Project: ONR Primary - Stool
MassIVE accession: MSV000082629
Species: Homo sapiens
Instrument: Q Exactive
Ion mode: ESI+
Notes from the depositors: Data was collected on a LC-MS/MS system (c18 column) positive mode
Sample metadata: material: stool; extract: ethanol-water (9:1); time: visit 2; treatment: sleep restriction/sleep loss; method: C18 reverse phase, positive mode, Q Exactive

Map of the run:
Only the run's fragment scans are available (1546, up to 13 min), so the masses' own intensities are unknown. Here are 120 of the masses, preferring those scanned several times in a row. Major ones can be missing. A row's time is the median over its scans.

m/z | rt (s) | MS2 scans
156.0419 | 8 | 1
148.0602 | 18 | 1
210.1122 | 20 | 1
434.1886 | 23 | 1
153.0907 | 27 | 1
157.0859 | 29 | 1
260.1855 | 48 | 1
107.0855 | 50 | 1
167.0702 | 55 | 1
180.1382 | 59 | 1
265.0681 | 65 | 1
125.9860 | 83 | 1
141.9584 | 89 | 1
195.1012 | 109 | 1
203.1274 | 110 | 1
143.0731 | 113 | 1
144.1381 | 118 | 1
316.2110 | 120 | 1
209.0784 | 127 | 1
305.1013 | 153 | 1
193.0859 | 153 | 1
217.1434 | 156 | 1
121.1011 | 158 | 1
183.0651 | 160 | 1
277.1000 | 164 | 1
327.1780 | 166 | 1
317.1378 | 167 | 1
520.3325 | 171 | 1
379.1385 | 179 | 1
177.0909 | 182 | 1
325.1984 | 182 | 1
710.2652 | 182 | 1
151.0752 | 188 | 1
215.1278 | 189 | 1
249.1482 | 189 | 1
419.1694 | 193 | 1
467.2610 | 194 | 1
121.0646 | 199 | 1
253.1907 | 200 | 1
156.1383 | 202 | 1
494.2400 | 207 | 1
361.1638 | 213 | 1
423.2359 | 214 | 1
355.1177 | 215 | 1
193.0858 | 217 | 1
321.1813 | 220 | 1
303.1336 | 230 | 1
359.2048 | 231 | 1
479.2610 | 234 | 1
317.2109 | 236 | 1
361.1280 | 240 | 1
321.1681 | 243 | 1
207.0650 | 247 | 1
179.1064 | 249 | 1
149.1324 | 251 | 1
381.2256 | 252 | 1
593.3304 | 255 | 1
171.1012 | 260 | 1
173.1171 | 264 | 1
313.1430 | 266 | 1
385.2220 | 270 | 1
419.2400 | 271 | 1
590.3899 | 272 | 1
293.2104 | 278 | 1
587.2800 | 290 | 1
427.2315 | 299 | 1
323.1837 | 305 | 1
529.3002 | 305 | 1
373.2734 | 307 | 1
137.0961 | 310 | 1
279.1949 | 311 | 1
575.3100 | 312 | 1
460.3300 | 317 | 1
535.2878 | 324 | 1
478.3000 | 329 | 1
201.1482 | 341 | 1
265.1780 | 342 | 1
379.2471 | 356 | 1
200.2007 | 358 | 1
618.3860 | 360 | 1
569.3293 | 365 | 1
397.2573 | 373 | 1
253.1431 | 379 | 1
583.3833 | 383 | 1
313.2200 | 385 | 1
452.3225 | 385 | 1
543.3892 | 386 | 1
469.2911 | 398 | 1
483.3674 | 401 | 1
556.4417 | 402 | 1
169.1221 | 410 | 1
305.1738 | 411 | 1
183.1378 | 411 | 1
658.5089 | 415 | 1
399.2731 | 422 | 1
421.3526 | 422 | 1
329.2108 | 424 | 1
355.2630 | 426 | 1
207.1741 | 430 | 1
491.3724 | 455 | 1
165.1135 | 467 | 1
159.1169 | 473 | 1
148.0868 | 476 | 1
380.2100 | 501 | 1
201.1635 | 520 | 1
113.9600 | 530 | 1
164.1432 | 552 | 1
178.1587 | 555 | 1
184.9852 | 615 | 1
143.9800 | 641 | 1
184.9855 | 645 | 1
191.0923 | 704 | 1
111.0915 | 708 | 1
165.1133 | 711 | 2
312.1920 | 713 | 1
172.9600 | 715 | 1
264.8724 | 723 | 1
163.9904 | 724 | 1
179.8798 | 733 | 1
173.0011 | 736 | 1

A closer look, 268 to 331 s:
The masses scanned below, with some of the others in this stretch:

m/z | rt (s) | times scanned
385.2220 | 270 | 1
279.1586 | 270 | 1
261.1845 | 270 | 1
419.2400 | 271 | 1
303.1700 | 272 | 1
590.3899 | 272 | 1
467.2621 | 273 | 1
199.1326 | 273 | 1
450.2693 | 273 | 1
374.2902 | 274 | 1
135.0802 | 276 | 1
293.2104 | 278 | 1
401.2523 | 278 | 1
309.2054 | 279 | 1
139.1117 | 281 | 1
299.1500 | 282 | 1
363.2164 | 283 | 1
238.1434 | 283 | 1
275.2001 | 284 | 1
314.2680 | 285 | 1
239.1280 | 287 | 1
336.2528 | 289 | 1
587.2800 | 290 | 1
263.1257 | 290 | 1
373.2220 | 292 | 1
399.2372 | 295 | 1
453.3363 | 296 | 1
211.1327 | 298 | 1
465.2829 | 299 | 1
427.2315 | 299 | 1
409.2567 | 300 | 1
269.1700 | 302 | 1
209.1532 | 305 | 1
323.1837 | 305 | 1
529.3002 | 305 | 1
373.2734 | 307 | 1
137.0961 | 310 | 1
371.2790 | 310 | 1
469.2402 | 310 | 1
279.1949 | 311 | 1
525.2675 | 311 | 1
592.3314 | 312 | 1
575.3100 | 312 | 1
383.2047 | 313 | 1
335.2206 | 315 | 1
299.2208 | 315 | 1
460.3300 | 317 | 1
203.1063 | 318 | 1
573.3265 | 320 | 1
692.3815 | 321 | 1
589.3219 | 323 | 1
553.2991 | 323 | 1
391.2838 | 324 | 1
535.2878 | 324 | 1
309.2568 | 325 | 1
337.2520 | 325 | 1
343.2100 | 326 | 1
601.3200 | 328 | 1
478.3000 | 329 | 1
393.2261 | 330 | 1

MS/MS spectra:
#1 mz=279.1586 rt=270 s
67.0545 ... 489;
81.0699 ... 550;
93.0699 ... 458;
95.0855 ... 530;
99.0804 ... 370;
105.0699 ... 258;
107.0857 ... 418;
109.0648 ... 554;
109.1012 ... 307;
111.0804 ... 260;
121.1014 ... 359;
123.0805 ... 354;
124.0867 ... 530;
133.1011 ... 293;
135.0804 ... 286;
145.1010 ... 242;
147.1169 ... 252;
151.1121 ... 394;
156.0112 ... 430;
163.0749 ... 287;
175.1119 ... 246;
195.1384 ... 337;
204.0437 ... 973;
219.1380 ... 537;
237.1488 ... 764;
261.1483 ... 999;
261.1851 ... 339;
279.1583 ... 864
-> Assigned product ions: 261.1483 C16H21O3+, 237.1488 C14H21O3+, 219.1380 C14H19O2+, 109.0648 C7H9O+, 95.0855 C7H11+, 81.0699 C6H9+. The ion is C16H23O4+. (p = 0.98)

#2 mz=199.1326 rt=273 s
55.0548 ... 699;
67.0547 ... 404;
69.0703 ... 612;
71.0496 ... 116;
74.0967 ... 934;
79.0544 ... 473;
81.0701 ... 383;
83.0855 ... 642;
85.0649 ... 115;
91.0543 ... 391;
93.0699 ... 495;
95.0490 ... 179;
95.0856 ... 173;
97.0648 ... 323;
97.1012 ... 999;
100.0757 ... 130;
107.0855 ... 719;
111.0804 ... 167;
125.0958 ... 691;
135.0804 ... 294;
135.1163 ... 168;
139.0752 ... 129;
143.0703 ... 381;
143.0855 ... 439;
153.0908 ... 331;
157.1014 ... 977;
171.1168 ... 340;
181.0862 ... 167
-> Fragment formulas: 107.0855 C8H11+, 97.1012 C7H13+, 55.0548 C4H7+. The ion is C11H19O3+. (p = 0.99)

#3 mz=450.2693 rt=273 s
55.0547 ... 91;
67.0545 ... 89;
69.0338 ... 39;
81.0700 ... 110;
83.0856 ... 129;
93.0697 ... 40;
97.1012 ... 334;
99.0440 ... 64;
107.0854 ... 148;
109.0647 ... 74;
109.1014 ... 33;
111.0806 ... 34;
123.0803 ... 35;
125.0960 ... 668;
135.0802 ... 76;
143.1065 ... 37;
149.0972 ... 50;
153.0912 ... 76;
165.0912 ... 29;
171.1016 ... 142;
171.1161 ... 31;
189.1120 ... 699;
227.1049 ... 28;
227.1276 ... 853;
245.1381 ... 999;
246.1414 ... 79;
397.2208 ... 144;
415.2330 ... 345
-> Best ion formula, uncertain: C21H40NO9+.

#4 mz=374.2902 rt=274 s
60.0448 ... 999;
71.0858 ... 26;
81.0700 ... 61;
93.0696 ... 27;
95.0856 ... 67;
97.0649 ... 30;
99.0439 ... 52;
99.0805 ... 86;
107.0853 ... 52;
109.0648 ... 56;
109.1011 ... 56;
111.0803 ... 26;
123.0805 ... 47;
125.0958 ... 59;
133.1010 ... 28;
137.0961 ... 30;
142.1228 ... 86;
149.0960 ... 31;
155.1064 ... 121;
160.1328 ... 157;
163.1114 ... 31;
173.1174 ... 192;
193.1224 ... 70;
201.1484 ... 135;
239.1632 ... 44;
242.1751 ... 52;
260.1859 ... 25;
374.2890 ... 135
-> Peaks explained: 201.1484 C11H21O3+, 173.1174 C9H17O3+, 160.1328 C8H18NO2+, 155.1064 C9H15O2+, 99.0805 C6H11O+, 60.0448 C2H6NO+. The ion is C20H40NO5+. (p = 0.94)

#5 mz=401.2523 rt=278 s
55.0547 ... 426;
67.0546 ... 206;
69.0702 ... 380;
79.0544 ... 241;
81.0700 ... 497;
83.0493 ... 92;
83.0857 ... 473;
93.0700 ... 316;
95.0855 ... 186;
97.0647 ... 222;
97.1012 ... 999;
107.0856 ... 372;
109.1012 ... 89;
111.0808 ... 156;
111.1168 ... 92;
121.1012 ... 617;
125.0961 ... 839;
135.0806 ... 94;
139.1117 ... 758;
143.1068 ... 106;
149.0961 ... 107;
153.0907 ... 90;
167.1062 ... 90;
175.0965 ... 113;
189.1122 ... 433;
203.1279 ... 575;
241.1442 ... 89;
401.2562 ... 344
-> Assigned product ions: 139.1117 C9H15O+, 125.0961 C8H13O+, 121.1012 C9H13+, 97.1012 C7H13+. Likely formula C21H36O7 ([M+H]+, ion C21H37O7+). (p = 0.78).
Structure candidates for C21H36O7 [M+H]+, most likely first:
  Bonactin, CCC(O)CC1CCC(C(C)C(=O)OC(C)CC2CCC(C(C)C(=O)O)O2)O1, p=0.10
  not listed, p=0.90

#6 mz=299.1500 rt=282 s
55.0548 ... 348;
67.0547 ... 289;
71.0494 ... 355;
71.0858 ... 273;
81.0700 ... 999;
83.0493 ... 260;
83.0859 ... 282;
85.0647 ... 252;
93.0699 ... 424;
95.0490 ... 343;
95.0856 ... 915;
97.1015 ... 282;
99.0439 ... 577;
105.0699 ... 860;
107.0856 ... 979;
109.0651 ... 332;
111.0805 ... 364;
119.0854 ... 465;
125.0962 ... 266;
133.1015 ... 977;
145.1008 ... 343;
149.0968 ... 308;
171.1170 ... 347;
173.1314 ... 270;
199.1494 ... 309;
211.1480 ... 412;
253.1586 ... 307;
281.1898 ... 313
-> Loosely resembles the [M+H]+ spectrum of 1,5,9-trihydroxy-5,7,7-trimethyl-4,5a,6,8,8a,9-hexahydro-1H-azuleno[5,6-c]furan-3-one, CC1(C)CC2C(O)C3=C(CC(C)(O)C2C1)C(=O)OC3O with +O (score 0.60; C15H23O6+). Tentative formulas, best first: C16H19N4O2+ 0.27. Small ions: 133.1015 C10H13+, 107.0856 C8H11+, 105.0699 C8H9+, 95.0856 C7H11+, 81.0700 C6H9+.

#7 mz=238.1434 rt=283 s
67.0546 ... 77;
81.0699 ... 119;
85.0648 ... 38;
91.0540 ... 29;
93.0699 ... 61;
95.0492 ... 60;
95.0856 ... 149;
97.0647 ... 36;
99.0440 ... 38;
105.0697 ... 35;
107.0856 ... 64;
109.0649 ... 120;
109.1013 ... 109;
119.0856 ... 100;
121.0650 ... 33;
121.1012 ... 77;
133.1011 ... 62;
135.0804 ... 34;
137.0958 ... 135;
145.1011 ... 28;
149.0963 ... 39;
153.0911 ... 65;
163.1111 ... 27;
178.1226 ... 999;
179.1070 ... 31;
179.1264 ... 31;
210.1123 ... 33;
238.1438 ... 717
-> Fragments: 178.1226 C11H16NO+, 95.0856 C7H11+. The ion is C13H20NO3+. (p = 1.00)

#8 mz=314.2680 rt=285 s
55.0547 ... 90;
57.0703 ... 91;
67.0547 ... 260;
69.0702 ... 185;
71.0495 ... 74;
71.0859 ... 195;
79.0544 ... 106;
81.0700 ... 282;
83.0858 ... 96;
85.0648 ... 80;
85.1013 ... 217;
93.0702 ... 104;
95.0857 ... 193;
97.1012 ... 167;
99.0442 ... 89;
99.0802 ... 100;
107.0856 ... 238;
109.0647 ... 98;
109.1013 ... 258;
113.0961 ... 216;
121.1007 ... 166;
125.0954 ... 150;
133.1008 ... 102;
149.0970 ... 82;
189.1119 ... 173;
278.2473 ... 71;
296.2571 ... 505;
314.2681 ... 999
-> Assigned ions: 81.0700 C6H9+, 67.0547 C5H7+. The ion is C18H36NO3+. (p = 1.00)

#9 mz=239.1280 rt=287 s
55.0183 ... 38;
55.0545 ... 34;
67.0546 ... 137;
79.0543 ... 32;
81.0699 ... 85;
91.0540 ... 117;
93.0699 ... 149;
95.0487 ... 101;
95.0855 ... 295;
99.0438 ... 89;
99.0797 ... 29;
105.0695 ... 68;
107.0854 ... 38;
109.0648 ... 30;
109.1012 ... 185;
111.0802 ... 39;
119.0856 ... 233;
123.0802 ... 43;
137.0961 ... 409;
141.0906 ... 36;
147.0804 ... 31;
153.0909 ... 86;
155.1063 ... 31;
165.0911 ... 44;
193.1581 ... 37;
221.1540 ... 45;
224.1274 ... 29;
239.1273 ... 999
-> Assigned product ions: 137.0961 C9H13O+, 119.0856 C9H11+, 109.1012 C8H13+, 95.0855 C7H11+, 93.0699 C7H9+, 67.0546 C5H7+. The ion is C13H19O4+. (p = 0.96)

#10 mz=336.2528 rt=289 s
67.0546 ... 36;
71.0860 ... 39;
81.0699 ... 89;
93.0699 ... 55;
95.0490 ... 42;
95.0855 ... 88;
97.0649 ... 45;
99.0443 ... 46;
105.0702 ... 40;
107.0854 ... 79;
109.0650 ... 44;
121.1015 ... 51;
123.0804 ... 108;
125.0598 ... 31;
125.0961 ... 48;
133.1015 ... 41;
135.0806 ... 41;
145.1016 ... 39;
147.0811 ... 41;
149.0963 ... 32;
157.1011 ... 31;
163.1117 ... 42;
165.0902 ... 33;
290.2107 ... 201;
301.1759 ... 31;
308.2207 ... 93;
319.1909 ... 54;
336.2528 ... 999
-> Fragment formulas: 290.2107 C18H28NO2+, 123.0804 C8H11O+, 107.0854 C8H11+, 95.0855 C7H11+, 93.0699 C7H9+, 81.0699 C6H9+. The ion is C20H34NO3+. (p = 1.00)

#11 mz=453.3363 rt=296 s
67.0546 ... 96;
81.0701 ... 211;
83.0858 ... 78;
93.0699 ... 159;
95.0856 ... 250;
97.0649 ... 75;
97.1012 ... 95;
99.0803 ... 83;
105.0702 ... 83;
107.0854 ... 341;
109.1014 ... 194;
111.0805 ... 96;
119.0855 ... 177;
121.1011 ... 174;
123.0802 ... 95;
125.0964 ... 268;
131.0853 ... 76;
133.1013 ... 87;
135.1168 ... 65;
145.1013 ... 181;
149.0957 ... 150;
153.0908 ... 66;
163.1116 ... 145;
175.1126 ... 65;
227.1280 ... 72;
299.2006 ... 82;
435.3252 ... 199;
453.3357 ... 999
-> Fragments: 125.0964 C8H13O+, 107.0854 C8H11+, 95.0856 C7H11+, 81.0701 C6H9+. The ion is C30H45O3+. (p = 1.00)

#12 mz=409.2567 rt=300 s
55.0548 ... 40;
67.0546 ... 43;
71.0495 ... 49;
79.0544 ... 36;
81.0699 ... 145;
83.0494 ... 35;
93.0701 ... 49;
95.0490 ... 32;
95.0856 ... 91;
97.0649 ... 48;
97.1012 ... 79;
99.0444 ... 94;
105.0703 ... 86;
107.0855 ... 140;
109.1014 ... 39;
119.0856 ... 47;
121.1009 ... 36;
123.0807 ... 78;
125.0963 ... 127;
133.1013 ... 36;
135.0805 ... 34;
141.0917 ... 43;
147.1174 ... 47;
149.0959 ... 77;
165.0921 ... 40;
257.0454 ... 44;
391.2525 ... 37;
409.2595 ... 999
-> Best ion formula, uncertain: C23H37O6+. Another ion of the same compound would help confirm this. (p = 0.72)

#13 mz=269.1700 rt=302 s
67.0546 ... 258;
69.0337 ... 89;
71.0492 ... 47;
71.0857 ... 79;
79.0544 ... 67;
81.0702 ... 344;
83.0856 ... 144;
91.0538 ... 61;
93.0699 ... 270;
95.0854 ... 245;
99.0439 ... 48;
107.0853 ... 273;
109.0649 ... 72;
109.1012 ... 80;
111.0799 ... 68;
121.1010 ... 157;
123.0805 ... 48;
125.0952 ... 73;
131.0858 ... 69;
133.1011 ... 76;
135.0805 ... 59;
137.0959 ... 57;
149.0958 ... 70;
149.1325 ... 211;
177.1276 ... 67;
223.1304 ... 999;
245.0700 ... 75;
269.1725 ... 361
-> Small ions: 149.1325 C11H17+, 95.0854 C7H11+, 93.0699 C7H9+, 81.0702 C6H9+, 67.0546 C5H7+.

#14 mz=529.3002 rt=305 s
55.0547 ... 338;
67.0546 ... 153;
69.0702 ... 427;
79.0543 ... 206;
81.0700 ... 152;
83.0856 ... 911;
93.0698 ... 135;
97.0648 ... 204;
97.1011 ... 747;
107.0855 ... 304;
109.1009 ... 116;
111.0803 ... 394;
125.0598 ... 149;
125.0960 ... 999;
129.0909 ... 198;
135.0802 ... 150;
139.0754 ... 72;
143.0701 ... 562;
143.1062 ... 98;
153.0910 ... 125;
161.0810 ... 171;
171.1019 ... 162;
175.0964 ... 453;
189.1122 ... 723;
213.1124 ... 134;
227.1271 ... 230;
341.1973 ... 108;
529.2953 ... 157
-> Best ion formula, uncertain: C27H45O10+. Another ion of the same compound would help confirm this. (p = 0.76)

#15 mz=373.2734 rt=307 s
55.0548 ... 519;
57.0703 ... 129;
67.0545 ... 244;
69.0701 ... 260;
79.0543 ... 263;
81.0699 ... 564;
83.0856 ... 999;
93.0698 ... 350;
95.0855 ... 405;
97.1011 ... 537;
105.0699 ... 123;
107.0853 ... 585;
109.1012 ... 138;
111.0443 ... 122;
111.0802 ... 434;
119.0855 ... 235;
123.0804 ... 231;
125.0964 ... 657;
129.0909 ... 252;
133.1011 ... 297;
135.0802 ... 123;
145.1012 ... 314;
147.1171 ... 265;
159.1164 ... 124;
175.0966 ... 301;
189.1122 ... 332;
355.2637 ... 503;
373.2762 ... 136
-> Fragments: 125.0964 C8H13O+, 107.0853 C8H11+, 97.1011 C7H13+, 83.0856 C6H11+, 81.0699 C6H9+, 55.0548 C4H7+. The ion is C24H37O3+. (p = 1.00)

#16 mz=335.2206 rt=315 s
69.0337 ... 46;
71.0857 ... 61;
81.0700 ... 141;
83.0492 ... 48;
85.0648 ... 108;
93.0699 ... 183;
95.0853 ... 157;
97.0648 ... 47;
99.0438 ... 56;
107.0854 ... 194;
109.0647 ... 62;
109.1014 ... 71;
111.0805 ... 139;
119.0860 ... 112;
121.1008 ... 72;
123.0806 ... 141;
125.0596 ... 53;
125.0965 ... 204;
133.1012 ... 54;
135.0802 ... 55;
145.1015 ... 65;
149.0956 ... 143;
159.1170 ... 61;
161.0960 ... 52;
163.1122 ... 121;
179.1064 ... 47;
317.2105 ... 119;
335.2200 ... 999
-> Fragment formulas: 125.0965 C8H13O+, 107.0854 C8H11+, 93.0699 C7H9+. The ion is C20H31O4+. (p = 1.00)

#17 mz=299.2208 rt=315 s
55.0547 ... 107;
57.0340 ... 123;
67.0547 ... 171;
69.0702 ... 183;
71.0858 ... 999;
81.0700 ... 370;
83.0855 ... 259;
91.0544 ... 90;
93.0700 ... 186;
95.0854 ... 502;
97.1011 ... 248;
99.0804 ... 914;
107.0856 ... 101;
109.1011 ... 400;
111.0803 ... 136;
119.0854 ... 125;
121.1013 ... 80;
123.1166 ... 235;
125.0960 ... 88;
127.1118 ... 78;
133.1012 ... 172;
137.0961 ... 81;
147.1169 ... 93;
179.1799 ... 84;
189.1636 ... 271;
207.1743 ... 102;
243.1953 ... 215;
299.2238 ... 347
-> Assigned ions: 109.1011 C8H13+, 99.0804 C6H11O+, 95.0854 C7H11+, 83.0855 C6H11+, 81.0700 C6H9+, 71.0858 C5H11+. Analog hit: MG 12:0 | [M+H-H2O]+ | delta +42.0106 | +C2H2O. (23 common, 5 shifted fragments) That gives C17H31O4+. The formula is firmer than the structure.

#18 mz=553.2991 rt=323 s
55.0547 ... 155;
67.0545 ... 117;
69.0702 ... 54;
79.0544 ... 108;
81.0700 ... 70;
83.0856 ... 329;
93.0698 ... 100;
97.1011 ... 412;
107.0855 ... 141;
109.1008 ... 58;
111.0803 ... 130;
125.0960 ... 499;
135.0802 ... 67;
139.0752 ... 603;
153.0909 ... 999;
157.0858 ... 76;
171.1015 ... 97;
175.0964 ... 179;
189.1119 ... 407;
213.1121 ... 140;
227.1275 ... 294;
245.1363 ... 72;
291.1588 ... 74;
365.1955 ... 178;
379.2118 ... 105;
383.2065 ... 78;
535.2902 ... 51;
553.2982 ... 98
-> Best ion formula, uncertain: C29H45O10+. Another ion of the same compound would help confirm this. (p = 0.63)

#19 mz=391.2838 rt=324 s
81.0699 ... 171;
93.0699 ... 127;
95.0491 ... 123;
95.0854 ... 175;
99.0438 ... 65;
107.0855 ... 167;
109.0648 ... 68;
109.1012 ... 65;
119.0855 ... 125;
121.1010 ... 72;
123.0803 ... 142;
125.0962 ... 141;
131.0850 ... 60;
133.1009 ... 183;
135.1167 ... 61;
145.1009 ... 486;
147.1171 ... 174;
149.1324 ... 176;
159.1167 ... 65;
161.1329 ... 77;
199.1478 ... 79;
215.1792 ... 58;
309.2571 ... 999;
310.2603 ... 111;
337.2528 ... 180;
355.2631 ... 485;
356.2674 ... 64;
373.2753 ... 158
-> Neutral losses: H4O2 (two waters) to 355.2631. Tentative: 12-Ketolithocholic acid (C24H38O4, [M+H]+), CC(CCC(=O)O)C1CCC2C3CCC4CC(O)CCC4(C)C3CC(=O)C12C, or a close isomer.

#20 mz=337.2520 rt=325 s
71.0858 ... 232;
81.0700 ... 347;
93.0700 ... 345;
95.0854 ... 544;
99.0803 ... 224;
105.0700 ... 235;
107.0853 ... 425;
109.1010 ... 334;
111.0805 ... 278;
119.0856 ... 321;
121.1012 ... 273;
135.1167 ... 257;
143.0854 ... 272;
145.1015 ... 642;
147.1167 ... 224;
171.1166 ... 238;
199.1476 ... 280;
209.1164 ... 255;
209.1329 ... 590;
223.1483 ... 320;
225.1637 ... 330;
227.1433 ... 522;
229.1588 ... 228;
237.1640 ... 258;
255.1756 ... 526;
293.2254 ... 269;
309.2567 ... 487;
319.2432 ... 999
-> Assigned ions: 319.2432 C24H31+, 145.1015 C11H13+. The ion is C24H33O+. May be an in-source fragment. (p = 0.90)

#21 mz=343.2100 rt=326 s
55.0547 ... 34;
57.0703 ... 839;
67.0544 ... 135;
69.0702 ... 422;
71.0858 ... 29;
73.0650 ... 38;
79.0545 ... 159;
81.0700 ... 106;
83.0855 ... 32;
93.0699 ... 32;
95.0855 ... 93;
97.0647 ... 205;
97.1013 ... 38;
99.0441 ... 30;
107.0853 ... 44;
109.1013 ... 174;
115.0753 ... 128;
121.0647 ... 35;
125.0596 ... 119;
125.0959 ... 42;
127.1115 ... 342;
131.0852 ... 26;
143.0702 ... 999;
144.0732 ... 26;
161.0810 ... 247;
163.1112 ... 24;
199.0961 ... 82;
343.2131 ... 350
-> Assigned ions: 161.0810 C7H13O4+, 143.0702 C7H11O3+, 127.1115 C8H15O+, 97.0647 C6H9O+, 69.0702 C5H9+, 57.0703 C4H9+. The ion is C18H31O6+. (p = 0.94)

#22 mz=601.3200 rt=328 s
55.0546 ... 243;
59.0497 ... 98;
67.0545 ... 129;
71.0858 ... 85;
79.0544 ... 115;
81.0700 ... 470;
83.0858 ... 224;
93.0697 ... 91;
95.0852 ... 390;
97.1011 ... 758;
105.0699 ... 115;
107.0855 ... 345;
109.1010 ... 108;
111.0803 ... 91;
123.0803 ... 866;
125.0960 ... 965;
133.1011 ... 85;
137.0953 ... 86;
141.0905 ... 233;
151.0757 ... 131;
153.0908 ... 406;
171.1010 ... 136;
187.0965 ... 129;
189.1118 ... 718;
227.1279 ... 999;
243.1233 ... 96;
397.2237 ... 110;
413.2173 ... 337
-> Peaks explained: 227.1279 C12H19O4+, 125.0960 C8H13O+, 123.0803 C8H11O+. Likely formula C30H48O12 ([M+H]+, ion C30H49O12+). (p = 0.90)

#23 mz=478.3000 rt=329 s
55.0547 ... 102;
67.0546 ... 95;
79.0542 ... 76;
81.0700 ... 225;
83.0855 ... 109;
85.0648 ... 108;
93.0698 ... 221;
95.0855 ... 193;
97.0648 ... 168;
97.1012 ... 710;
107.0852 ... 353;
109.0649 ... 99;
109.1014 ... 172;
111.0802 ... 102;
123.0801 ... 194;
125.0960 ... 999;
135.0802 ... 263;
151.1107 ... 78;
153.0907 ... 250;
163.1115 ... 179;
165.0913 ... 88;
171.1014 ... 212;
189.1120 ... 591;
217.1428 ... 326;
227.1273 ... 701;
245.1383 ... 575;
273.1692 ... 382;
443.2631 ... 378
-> Fragment formulas: 273.1692 C14H25O5+, 245.1383 C12H21O5+, 227.1273 C12H19O4+, 189.1120 C9H17O4+, 125.0960 C8H13O+, 97.1012 C7H13+. Likely formula C23H40O9 ([M+NH4]+, ion C23H44NO9+). (p = 0.92)

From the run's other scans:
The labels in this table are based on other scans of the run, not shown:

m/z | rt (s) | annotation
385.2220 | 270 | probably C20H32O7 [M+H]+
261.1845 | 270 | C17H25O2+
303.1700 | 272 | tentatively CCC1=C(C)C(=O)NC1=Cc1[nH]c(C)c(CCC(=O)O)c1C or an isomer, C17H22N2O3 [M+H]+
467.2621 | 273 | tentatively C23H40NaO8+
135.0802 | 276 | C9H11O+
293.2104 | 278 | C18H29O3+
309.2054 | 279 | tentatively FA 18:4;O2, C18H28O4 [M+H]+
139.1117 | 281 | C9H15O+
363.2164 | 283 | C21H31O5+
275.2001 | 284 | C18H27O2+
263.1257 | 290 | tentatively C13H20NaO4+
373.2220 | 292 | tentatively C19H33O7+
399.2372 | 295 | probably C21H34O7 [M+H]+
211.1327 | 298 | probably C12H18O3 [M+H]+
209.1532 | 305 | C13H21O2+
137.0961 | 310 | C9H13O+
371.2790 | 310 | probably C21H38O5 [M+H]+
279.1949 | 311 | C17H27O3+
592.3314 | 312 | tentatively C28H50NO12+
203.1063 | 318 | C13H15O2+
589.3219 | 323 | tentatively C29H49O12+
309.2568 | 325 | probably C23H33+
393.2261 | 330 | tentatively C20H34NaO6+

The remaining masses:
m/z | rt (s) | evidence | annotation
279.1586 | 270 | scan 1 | C16H23O4+
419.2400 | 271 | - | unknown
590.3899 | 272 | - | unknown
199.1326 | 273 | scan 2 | C11H19O3+
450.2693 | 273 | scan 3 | tentatively C21H40NO9+
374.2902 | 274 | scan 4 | C20H40NO5+
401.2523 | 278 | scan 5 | probably C21H36O7 [M+H]+
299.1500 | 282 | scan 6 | unknown
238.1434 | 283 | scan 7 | C13H20NO3+
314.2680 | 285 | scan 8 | C18H36NO3+
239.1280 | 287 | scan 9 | C13H19O4+
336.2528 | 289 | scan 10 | C20H34NO3+
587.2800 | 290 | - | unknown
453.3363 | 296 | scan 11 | C30H45O3+
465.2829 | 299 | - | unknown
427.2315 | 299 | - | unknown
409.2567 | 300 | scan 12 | tentatively C23H37O6+
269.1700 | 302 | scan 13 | unknown
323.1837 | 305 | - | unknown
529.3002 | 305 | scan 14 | tentatively C27H45O10+
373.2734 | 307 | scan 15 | C24H37O3+
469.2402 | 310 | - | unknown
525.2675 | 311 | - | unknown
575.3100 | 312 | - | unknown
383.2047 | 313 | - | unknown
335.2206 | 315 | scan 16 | C20H31O4+
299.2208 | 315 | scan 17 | C17H31O4+
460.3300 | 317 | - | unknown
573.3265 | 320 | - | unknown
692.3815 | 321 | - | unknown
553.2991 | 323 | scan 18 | tentatively C29H45O10+
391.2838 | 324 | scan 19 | tentatively 12-Ketolithocholic acid or an isomer, C24H38O4 [M+H]+
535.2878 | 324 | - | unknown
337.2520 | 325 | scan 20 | C24H33O+
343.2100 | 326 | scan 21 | C18H31O6+
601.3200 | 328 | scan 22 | probably C30H48O12 [M+H]+
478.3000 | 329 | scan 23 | probably C23H40O9 [M+NH4]+